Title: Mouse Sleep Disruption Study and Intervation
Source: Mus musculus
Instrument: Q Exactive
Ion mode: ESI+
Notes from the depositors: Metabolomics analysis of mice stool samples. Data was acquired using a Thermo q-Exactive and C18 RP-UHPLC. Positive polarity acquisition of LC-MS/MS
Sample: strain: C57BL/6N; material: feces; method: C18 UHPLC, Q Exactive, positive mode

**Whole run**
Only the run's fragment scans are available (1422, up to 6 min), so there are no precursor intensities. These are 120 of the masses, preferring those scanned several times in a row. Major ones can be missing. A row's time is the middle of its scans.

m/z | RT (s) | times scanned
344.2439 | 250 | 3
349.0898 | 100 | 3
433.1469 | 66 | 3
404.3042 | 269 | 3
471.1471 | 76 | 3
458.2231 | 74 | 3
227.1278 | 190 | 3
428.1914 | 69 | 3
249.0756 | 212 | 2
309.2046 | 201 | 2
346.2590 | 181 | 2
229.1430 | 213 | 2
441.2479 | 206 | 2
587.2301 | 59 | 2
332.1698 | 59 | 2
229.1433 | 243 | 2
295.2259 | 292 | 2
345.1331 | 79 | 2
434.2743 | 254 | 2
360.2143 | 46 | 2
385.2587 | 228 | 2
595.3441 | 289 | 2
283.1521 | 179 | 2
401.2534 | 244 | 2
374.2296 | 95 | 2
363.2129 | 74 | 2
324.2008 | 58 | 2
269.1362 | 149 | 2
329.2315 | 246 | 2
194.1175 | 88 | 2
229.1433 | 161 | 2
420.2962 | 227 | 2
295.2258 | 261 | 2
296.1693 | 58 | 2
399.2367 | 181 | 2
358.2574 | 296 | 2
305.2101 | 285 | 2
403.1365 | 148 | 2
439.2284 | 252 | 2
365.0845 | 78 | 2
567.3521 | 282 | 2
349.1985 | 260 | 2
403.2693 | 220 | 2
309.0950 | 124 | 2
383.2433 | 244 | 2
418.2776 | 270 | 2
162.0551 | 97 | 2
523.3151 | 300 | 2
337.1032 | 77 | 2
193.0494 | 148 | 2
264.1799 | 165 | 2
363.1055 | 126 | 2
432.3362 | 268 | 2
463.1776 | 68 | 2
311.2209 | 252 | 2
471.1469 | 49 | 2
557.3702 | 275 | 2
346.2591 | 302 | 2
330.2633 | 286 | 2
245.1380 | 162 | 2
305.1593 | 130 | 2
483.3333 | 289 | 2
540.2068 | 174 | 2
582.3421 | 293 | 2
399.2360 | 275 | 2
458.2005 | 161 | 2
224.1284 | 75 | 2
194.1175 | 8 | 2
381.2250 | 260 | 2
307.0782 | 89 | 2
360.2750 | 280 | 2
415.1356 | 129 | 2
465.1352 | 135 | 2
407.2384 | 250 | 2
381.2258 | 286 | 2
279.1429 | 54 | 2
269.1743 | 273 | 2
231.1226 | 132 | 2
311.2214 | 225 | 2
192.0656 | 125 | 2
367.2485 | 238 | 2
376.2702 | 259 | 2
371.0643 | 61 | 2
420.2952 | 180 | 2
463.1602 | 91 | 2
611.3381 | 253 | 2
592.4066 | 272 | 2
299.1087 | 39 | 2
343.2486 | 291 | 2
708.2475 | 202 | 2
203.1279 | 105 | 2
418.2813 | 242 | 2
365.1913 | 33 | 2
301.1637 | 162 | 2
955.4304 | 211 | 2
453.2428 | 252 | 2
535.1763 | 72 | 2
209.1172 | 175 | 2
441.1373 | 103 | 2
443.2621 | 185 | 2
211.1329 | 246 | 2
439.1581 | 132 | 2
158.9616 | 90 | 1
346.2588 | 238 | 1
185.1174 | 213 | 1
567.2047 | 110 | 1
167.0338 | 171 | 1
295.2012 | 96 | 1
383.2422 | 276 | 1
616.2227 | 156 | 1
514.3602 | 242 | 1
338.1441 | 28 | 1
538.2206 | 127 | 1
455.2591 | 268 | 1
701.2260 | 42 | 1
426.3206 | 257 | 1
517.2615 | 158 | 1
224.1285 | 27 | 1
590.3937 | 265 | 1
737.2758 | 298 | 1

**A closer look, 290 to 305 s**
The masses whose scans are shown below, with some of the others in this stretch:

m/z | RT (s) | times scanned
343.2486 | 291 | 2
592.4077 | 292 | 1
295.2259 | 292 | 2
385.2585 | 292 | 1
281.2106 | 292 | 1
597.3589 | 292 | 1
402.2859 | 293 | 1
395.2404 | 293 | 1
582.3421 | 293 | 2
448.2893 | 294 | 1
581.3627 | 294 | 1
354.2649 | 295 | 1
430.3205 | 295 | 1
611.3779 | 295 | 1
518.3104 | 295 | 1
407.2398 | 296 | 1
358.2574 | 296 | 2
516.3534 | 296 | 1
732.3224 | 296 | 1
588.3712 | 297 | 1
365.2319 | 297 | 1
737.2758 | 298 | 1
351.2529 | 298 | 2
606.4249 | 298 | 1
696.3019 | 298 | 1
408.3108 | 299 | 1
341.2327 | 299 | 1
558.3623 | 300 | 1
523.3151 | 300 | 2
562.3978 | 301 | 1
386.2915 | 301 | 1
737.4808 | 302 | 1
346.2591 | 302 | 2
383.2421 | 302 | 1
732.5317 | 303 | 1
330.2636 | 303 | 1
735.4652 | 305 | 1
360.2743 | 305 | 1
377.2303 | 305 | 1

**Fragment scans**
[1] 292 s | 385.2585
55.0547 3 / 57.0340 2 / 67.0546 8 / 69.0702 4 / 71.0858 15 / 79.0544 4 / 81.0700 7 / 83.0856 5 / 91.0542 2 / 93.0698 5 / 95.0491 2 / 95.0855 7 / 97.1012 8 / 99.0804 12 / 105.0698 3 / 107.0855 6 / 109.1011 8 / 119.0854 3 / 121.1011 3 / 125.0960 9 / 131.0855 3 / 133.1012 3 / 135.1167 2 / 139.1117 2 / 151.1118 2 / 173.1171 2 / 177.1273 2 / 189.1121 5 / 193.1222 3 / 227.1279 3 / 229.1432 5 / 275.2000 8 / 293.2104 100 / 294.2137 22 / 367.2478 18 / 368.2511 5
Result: Tentatively the lipid MG 18:3;O2 (C21H36O6, [M+H]+).
Fragment ions:
  67.0546 C5H7+
  71.0858 C5H11+
  79.0544 C6H7+
  81.0700 C6H9+
  83.0856 C6H11+
  93.0698 C7H9+
  95.0855 C7H11+
  97.1012 C7H13+
  99.0804 C6H11O+
  107.0855 C8H11+
  109.1011 C8H13+
  125.0960 C8H13O+
  189.1121 C9H17O4+ loss of C12H20O2
  229.1432 C12H21O4+ loss of C9H16O2
  275.2000 C18H27O2+
  293.2104 C18H29O3+ loss of C3H8O3
  367.2478 C21H35O5+ loss of H2O

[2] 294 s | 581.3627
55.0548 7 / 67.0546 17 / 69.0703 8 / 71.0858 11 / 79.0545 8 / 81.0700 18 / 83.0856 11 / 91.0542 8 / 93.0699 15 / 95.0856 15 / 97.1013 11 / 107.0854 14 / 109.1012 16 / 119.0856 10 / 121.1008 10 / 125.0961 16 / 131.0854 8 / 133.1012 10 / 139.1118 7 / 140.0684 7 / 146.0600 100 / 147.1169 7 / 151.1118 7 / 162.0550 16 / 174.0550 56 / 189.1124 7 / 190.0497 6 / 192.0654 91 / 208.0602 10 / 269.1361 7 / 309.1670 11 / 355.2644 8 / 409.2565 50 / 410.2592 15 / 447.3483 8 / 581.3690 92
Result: Low-mass fragments fit 147.1169 C11H15+, 133.1012 C10H13+, 131.0854 C10H11+, 121.1008 C9H13+, 119.0856 C9H11+, 109.1012 C8H13+, 107.0854 C8H11+, 97.1013 C7H13+, 95.0856 C7H11+, 93.0699 C7H9+, 91.0542 C7H7+, 83.0856 C6H11+, 81.0700 C6H9+, 79.0545 C6H7+, 71.0858 C5H11+, 69.0703 C5H9+, 67.0546 C5H7+, 55.0548 C4H7+. Formula: undetermined. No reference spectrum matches.

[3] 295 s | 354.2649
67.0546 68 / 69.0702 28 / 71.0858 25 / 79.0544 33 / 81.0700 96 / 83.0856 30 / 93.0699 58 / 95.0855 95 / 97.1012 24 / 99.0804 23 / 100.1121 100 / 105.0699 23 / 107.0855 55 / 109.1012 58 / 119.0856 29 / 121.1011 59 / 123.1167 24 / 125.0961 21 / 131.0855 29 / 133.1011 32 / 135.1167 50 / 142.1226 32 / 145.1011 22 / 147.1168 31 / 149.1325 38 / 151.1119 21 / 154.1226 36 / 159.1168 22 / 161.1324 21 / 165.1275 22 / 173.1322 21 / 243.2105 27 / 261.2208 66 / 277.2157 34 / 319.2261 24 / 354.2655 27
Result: Composition C20H36NO4+; not identified further.
Fragment ions:
  67.0546 C5H7+
  69.0702 C5H9+
  71.0858 C5H11+
  79.0544 C6H7+
  81.0700 C6H9+
  83.0856 C6H11+
  93.0699 C7H9+
  95.0855 C7H11+
  97.1012 C7H13+
  99.0804 C6H11O+
  105.0699 C8H9+
  107.0855 C8H11+
  109.1012 C8H13+
  119.0856 C9H11+
  121.1011 C9H13+
  123.1167 C9H15+
  125.0961 C8H13O+
  131.0855 C10H11+
  133.1011 C10H13+
  135.1167 C10H15+
  145.1011 C11H13+
  147.1168 C11H15+
  149.1325 C11H17+
  151.1119 C10H15O+
  154.1226 C9H16NO+
  159.1168 C12H15+
  161.1324 C12H17+ loss of C8H19NO4
  165.1275 C11H17O+ loss of C9H19NO3
  173.1322 C13H17+
  243.2105 C18H27+
  261.2208 C18H29O+ loss of C2H7NO3
  277.2157 C18H29O2+ loss of C2H7NO2
  319.2261 C20H31O3+ loss of H2O + NH3
  354.2655 C20H36NO4+ precursor

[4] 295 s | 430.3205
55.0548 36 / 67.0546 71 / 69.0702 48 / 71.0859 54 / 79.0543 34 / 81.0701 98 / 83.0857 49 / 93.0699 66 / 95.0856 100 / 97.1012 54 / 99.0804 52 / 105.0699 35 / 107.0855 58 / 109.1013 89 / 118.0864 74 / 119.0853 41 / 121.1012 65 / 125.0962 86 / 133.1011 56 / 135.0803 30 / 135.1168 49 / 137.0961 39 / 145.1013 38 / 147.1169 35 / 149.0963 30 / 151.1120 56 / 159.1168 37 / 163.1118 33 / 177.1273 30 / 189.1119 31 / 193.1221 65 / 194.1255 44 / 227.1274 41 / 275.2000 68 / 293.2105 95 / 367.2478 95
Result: Low-mass fragments fit 159.1168 C12H15+, 151.1120 C10H15O+, 149.0963 C10H13O+, 147.1169 C11H15+, 145.1013 C11H13+, 135.1168 C10H15+, 133.1011 C10H13+, 121.1012 C9H13+, 119.0853 C9H11+, 118.0864 C5H12NO2+, 109.1013 C8H13+, 107.0855 C8H11+, 105.0699 C8H9+, 97.1012 C7H13+, 95.0856 C7H11+, 93.0699 C7H9+, 83.0857 C6H11+, 81.0701 C6H9+, 79.0543 C6H7+, 71.0859 C5H11+, 69.0702 C5H9+, 67.0546 C5H7+, 55.0548 C4H7+. Formula: undetermined. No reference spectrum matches.

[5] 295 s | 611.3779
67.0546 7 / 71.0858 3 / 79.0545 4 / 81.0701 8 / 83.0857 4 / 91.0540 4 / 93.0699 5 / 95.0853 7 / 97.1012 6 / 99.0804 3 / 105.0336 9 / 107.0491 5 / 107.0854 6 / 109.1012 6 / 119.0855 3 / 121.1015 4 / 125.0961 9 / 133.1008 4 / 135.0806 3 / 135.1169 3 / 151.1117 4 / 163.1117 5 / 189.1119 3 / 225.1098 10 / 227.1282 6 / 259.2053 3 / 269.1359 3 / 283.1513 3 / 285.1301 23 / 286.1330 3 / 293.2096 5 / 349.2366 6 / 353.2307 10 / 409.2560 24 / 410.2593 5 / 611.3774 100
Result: Low-mass fragments fit 135.1169 C10H15+, 133.1008 C10H13+, 121.1015 C9H13+, 119.0855 C9H11+, 109.1012 C8H13+, 107.0854 C8H11+, 97.1012 C7H13+, 95.0853 C7H11+, 93.0699 C7H9+, 91.0540 C7H7+, 83.0857 C6H11+, 81.0701 C6H9+, 79.0545 C6H7+, 71.0858 C5H11+, 67.0546 C5H7+. Formula: undetermined. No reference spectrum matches.

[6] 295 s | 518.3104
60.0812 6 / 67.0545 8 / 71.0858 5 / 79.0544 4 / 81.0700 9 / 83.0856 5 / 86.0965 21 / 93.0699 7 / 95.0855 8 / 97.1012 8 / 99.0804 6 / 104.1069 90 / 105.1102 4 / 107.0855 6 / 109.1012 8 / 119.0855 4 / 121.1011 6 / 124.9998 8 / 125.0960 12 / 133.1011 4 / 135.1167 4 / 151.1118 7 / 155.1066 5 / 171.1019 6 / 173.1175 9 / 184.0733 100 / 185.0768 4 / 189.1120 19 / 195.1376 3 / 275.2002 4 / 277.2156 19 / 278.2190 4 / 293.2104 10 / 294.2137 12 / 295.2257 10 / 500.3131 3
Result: Ranked ion formulas (unconfirmed): C29H44NO7+ 0.55. If C29H44NO7+: assigned product ions: 295.2257 C18H31O3+, 293.2104 C18H29O3+, 277.2156 C18H29O2+, 189.1120 C9H17O4+, 173.1175 C9H17O3+, 171.1019 C9H15O3+, 155.1066 C9H15O2+, 151.1118 C10H15O+, 133.1011 C10H13+, 125.0960 C8H13O+, 121.1011 C9H13+, 109.1012 C8H13+, 107.0855 C8H11+, 99.0804 C6H11O+, 97.1012 C7H13+, 95.0855 C7H11+, 93.0699 C7H9+, 83.0856 C6H11+, 81.0700 C6H9+, 79.0544 C6H7+, 71.0858 C5H11+, 67.0545 C5H7+. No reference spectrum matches.

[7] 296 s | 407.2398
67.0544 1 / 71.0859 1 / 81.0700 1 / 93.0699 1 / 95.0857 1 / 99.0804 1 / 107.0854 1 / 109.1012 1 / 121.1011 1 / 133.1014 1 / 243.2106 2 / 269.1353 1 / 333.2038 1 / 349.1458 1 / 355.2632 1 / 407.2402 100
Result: Appears at about the same time as scan 1, and together they fit one molecule, C21H36O6, as [M+H]+ there and [M+Na]+ here. That would make the ion C21H36NaO6+.
Fragment ions:
  67.0544 C5H7+
  71.0859 C5H11+
  81.0700 C6H9+
  93.0699 C7H9+
  95.0857 C7H11+
  99.0804 C6H11O+
  107.0854 C8H11+
  109.1012 C8H13+
  121.1011 C9H13+
  133.1014 C10H13+
  243.2106 C18H27+
  269.1353 C12H22NaO5+ loss of C9H14O
  333.2038 C18H30NaO4+ loss of C3H6O2
  407.2402 C21H36NaO6+ precursor

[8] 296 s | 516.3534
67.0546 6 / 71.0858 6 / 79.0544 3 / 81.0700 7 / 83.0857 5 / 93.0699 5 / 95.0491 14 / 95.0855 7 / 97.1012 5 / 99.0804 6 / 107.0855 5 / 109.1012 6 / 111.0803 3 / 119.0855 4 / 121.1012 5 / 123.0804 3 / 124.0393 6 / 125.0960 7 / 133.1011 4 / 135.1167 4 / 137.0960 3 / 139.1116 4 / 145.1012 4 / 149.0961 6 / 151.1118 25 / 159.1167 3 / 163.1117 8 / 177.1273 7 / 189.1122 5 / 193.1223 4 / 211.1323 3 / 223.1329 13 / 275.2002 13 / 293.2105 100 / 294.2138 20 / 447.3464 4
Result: Tentative composition C27H50NO8+.
Fragment ions:
  67.0546 C5H7+
  71.0858 C5H11+
  81.0700 C6H9+
  83.0857 C6H11+
  93.0699 C7H9+
  95.0491 C6H7O+
  95.0855 C7H11+
  97.1012 C7H13+
  99.0804 C6H11O+
  107.0855 C8H11+
  109.1012 C8H13+
  119.0855 C9H11+
  121.1012 C9H13+
  125.0960 C8H13O+
  133.1011 C10H13+
  145.1012 C11H13+
  149.0961 C10H13O+
  151.1118 C10H15O+
  163.1117 C11H15O+
  177.1273 C12H17O+
  189.1122 C9H17O4+
  223.1329 C13H19O3+
  275.2002 C18H27O2+
  293.2105 C18H29O3+

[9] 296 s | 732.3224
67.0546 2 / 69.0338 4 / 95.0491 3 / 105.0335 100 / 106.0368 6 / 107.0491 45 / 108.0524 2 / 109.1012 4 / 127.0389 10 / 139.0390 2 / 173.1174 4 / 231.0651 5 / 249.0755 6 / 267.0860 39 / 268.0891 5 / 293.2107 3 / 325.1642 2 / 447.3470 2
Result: Ranked ion formulas (unconfirmed): C37H50NO14+ 0.20. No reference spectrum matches.

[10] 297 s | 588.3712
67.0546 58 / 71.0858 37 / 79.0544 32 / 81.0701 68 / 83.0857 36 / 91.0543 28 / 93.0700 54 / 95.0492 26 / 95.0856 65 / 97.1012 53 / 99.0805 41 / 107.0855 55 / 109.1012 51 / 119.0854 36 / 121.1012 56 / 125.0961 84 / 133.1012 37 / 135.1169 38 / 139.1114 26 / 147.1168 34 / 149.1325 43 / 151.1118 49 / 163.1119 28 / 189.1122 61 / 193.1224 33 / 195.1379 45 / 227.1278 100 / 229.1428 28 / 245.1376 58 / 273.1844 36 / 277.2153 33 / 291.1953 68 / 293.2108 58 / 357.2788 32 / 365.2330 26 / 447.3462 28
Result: Low-mass fragments fit 149.1325 C11H17+, 147.1168 C11H15+, 135.1169 C10H15+, 133.1012 C10H13+, 121.1012 C9H13+, 119.0854 C9H11+, 109.1012 C8H13+, 107.0855 C8H11+, 97.1012 C7H13+, 95.0856 C7H11+, 93.0700 C7H9+, 91.0543 C7H7+, 83.0857 C6H11+, 81.0701 C6H9+, 79.0544 C6H7+, 71.0858 C5H11+, 67.0546 C5H7+. Often a marker: 91.0543 (benzyl or tropylium); isomers are possible. Ranked ion formulas (unconfirmed): C30H54NO10+ 0.17. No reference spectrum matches.

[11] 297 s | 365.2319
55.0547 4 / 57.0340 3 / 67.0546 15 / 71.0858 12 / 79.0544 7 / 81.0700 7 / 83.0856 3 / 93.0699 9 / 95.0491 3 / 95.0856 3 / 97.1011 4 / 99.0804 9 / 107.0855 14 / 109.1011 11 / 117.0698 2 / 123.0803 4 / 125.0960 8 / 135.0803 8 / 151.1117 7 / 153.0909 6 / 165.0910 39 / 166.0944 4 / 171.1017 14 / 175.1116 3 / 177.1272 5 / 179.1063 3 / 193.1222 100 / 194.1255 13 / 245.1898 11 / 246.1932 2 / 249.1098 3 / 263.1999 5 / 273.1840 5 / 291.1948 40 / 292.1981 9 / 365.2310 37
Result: Tentative composition C19H34NaO5+. This scan alone may not settle the call.
Fragment ions:
  67.0546 C5H7+
  71.0858 C5H11+
  79.0544 C6H7+
  81.0700 C6H9+
  93.0699 C7H9+
  97.1011 C7H13+
  99.0804 C6H11O+
  107.0855 C8H11+
  109.1011 C8H13+
  125.0960 C8H13O+
  135.0803 C9H11O+
  151.1117 C10H15O+
  153.0909 C9H13O2+
  165.0910 C10H13O2+
  171.1017 C9H15O3+ loss of C10H19NaO2
  177.1272 C12H17O+
  193.1222 C12H17O2+
  245.1898 C17H25O+
  263.1999 C17H27O2+
  365.2310 C19H34NaO5+ precursor

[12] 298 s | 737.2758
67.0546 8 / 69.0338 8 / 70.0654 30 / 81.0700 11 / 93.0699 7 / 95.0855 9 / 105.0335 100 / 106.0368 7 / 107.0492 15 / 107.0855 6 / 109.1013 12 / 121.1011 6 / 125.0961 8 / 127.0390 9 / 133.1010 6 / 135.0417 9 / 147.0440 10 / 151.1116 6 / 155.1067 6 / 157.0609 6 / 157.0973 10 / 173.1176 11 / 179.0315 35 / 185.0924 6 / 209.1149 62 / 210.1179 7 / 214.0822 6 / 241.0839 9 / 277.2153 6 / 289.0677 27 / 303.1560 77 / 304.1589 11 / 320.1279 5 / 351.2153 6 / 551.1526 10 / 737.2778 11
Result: Low-mass fragments fit 173.1176 C9H17O3+, 133.1010 C10H13+, 121.1011 C9H13+, 109.1013 C8H13+, 107.0855 C8H11+, 95.0855 C7H11+, 93.0699 C7H9+, 81.0700 C6H9+, 70.0654 C4H8N+, 69.0338 C4H5O+, 67.0546 C5H7+. Often a marker: 70.0654 (proline immonium); isomers are possible. Formula: undetermined. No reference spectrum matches.

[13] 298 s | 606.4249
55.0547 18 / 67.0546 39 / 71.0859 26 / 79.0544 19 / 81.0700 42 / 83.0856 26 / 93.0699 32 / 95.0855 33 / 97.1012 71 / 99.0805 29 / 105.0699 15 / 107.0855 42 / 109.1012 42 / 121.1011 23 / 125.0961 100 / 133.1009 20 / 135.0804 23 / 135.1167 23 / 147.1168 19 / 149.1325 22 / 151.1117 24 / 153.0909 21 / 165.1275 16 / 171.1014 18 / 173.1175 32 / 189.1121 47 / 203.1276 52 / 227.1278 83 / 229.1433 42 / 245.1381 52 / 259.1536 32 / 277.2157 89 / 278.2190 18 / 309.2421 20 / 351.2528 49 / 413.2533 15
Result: Low-mass fragments fit 149.1325 C11H17+, 147.1168 C11H15+, 135.1167 C10H15+, 133.1009 C10H13+, 121.1011 C9H13+, 109.1012 C8H13+, 107.0855 C8H11+, 105.0699 C8H9+, 97.1012 C7H13+, 95.0855 C7H11+, 93.0699 C7H9+, 83.0856 C6H11+, 81.0700 C6H9+, 79.0544 C6H7+, 71.0859 C5H11+, 67.0546 C5H7+, 55.0547 C4H7+. Formula: undetermined. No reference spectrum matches.

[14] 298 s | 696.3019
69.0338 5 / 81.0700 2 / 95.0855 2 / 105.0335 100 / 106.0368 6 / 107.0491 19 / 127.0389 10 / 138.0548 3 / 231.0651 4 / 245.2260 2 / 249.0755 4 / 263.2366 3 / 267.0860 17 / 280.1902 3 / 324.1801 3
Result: Tentative composition C38H42N5O8+.
Fragment ions:
  69.0338 C4H5O+
  105.0335 C7H5O+
  107.0491 C7H7O+
  127.0389 C6H7O3+

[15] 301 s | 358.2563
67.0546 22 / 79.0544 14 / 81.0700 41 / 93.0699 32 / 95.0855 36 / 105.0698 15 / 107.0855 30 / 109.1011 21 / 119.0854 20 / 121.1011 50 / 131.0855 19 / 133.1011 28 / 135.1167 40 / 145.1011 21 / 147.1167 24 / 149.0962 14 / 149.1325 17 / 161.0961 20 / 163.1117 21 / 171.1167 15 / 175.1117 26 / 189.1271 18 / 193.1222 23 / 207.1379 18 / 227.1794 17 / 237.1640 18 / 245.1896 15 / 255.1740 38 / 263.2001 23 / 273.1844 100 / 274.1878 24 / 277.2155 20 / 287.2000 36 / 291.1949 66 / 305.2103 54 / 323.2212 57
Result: Ion C19H36NO5+, likely [M+NH4]+ of C19H32O5; structure open. Class: Fatty Acyls.
Fragment ions:
  67.0546 C5H7+
  79.0544 C6H7+
  81.0700 C6H9+
  93.0699 C7H9+
  95.0855 C7H11+
  105.0698 C8H9+
  107.0855 C8H11+
  109.1011 C8H13+
  119.0854 C9H11+
  121.1011 C9H13+
  131.0855 C10H11+
  133.1011 C10H13+
  135.1167 C10H15+
  145.1011 C11H13+
  147.1167 C11H15+
  149.0962 C10H13O+
  149.1325 C11H17+
  161.0961 C11H13O+
  163.1117 C11H15O+
  171.1167 C13H15+
  175.1117 C12H15O+
  189.1271 C13H17O+
  193.1222 C12H17O2+
  227.1794 C17H23+
  245.1896 C17H25O+
  255.1740 C18H23O+
  263.2001 C17H27O2+
  273.1844 C18H25O2+
  277.2155 C18H29O2+
  287.2000 C19H27O2+
  291.1949 C18H27O3+
  305.2103 C19H29O3+ loss of 2 H2O + NH3
  323.2212 C19H31O4+ loss of H2O + NH3

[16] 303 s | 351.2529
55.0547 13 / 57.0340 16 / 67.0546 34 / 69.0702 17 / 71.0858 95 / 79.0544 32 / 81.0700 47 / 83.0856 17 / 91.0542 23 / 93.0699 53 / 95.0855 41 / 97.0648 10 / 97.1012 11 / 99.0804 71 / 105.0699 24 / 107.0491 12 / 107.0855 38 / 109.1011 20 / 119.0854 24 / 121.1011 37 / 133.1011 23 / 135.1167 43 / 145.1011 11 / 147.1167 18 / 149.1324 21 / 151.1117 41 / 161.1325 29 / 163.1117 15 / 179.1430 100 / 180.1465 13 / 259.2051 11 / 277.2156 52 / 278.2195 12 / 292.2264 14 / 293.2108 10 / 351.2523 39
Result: Composition C21H35O4+; not identified further.
Fragment ions:
  55.0547 C4H7+
  57.0340 C3H5O+
  67.0546 C5H7+
  69.0702 C5H9+
  71.0858 C5H11+
  79.0544 C6H7+
  81.0700 C6H9+
  83.0856 C6H11+
  91.0542 C7H7+
  93.0699 C7H9+
  95.0855 C7H11+
  97.0648 C6H9O+
  97.1012 C7H13+
  99.0804 C6H11O+
  105.0699 C8H9+
  107.0491 C7H7O+
  107.0855 C8H11+
  109.1011 C8H13+
  119.0854 C9H11+
  121.1011 C9H13+
  133.1011 C10H13+
  135.1167 C10H15+
  145.1011 C11H13+
  147.1167 C11H15+
  149.1324 C11H17+
  151.1117 C10H15O+
  161.1325 C12H17+ loss of C9H18O4
  163.1117 C11H15O+ loss of C10H20O3
  179.1430 C12H19O+ loss of C9H16O3
  259.2051 C18H27O+ loss of C3H8O3
  277.2156 C18H29O2+ loss of C3H6O2
  293.2108 C18H29O3+ loss of C3H6O
  351.2523 C21H35O4+ precursor

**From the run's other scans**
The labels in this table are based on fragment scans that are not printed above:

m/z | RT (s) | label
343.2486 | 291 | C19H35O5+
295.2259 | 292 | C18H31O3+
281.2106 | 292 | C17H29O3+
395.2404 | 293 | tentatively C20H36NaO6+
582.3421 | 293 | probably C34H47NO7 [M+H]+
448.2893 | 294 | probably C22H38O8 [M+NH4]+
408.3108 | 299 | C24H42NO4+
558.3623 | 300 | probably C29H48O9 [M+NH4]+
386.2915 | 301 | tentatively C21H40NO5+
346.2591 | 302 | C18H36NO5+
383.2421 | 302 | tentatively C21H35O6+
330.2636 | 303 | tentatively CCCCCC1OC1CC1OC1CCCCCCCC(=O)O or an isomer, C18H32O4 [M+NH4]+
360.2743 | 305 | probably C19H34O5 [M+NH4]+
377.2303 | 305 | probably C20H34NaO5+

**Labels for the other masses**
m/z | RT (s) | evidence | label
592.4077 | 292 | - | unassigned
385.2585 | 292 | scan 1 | tentatively MG 18:3;O2, C21H36O6 [M+H]+
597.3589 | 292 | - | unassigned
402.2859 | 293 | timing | probably [M+NH4]+ of the molecule that gives 385.2585 (tentatively MG 18:3;O2)
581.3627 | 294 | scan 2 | unassigned
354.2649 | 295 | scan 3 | C20H36NO4+
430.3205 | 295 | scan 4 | unassigned
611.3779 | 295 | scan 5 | unassigned
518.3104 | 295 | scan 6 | unassigned
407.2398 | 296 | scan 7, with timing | probably [M+Na]+ of the molecule that gives 385.2585 (tentatively MG 18:3;O2)
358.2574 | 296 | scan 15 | probably C19H32O5 [M+NH4]+
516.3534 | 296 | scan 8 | tentatively C27H50NO8+
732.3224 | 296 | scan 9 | unassigned
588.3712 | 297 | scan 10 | unassigned
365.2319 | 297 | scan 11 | tentatively C19H34NaO5+
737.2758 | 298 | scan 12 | unassigned
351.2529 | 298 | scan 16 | C21H35O4+
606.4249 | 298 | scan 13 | unassigned
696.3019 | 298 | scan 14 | tentatively C38H42N5O8+
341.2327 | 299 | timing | probably [M+H]+ of the molecule that gives 358.2574 (C19H32O5)
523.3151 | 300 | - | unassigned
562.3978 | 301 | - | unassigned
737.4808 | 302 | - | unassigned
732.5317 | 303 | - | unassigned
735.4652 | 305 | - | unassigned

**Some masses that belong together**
- At 292 s, 3 masses probably come from one molecule, tentatively MG 18:3;O2 (C21H36O6): 385.2585 [M+H]+, 407.2398 [M+Na]+ and 402.2859 [M+NH4]+.
- At 296 s, 2 masses probably come from one molecule, C19H32O5: 358.2574 [M+NH4]+ and 341.2327 [M+H]+.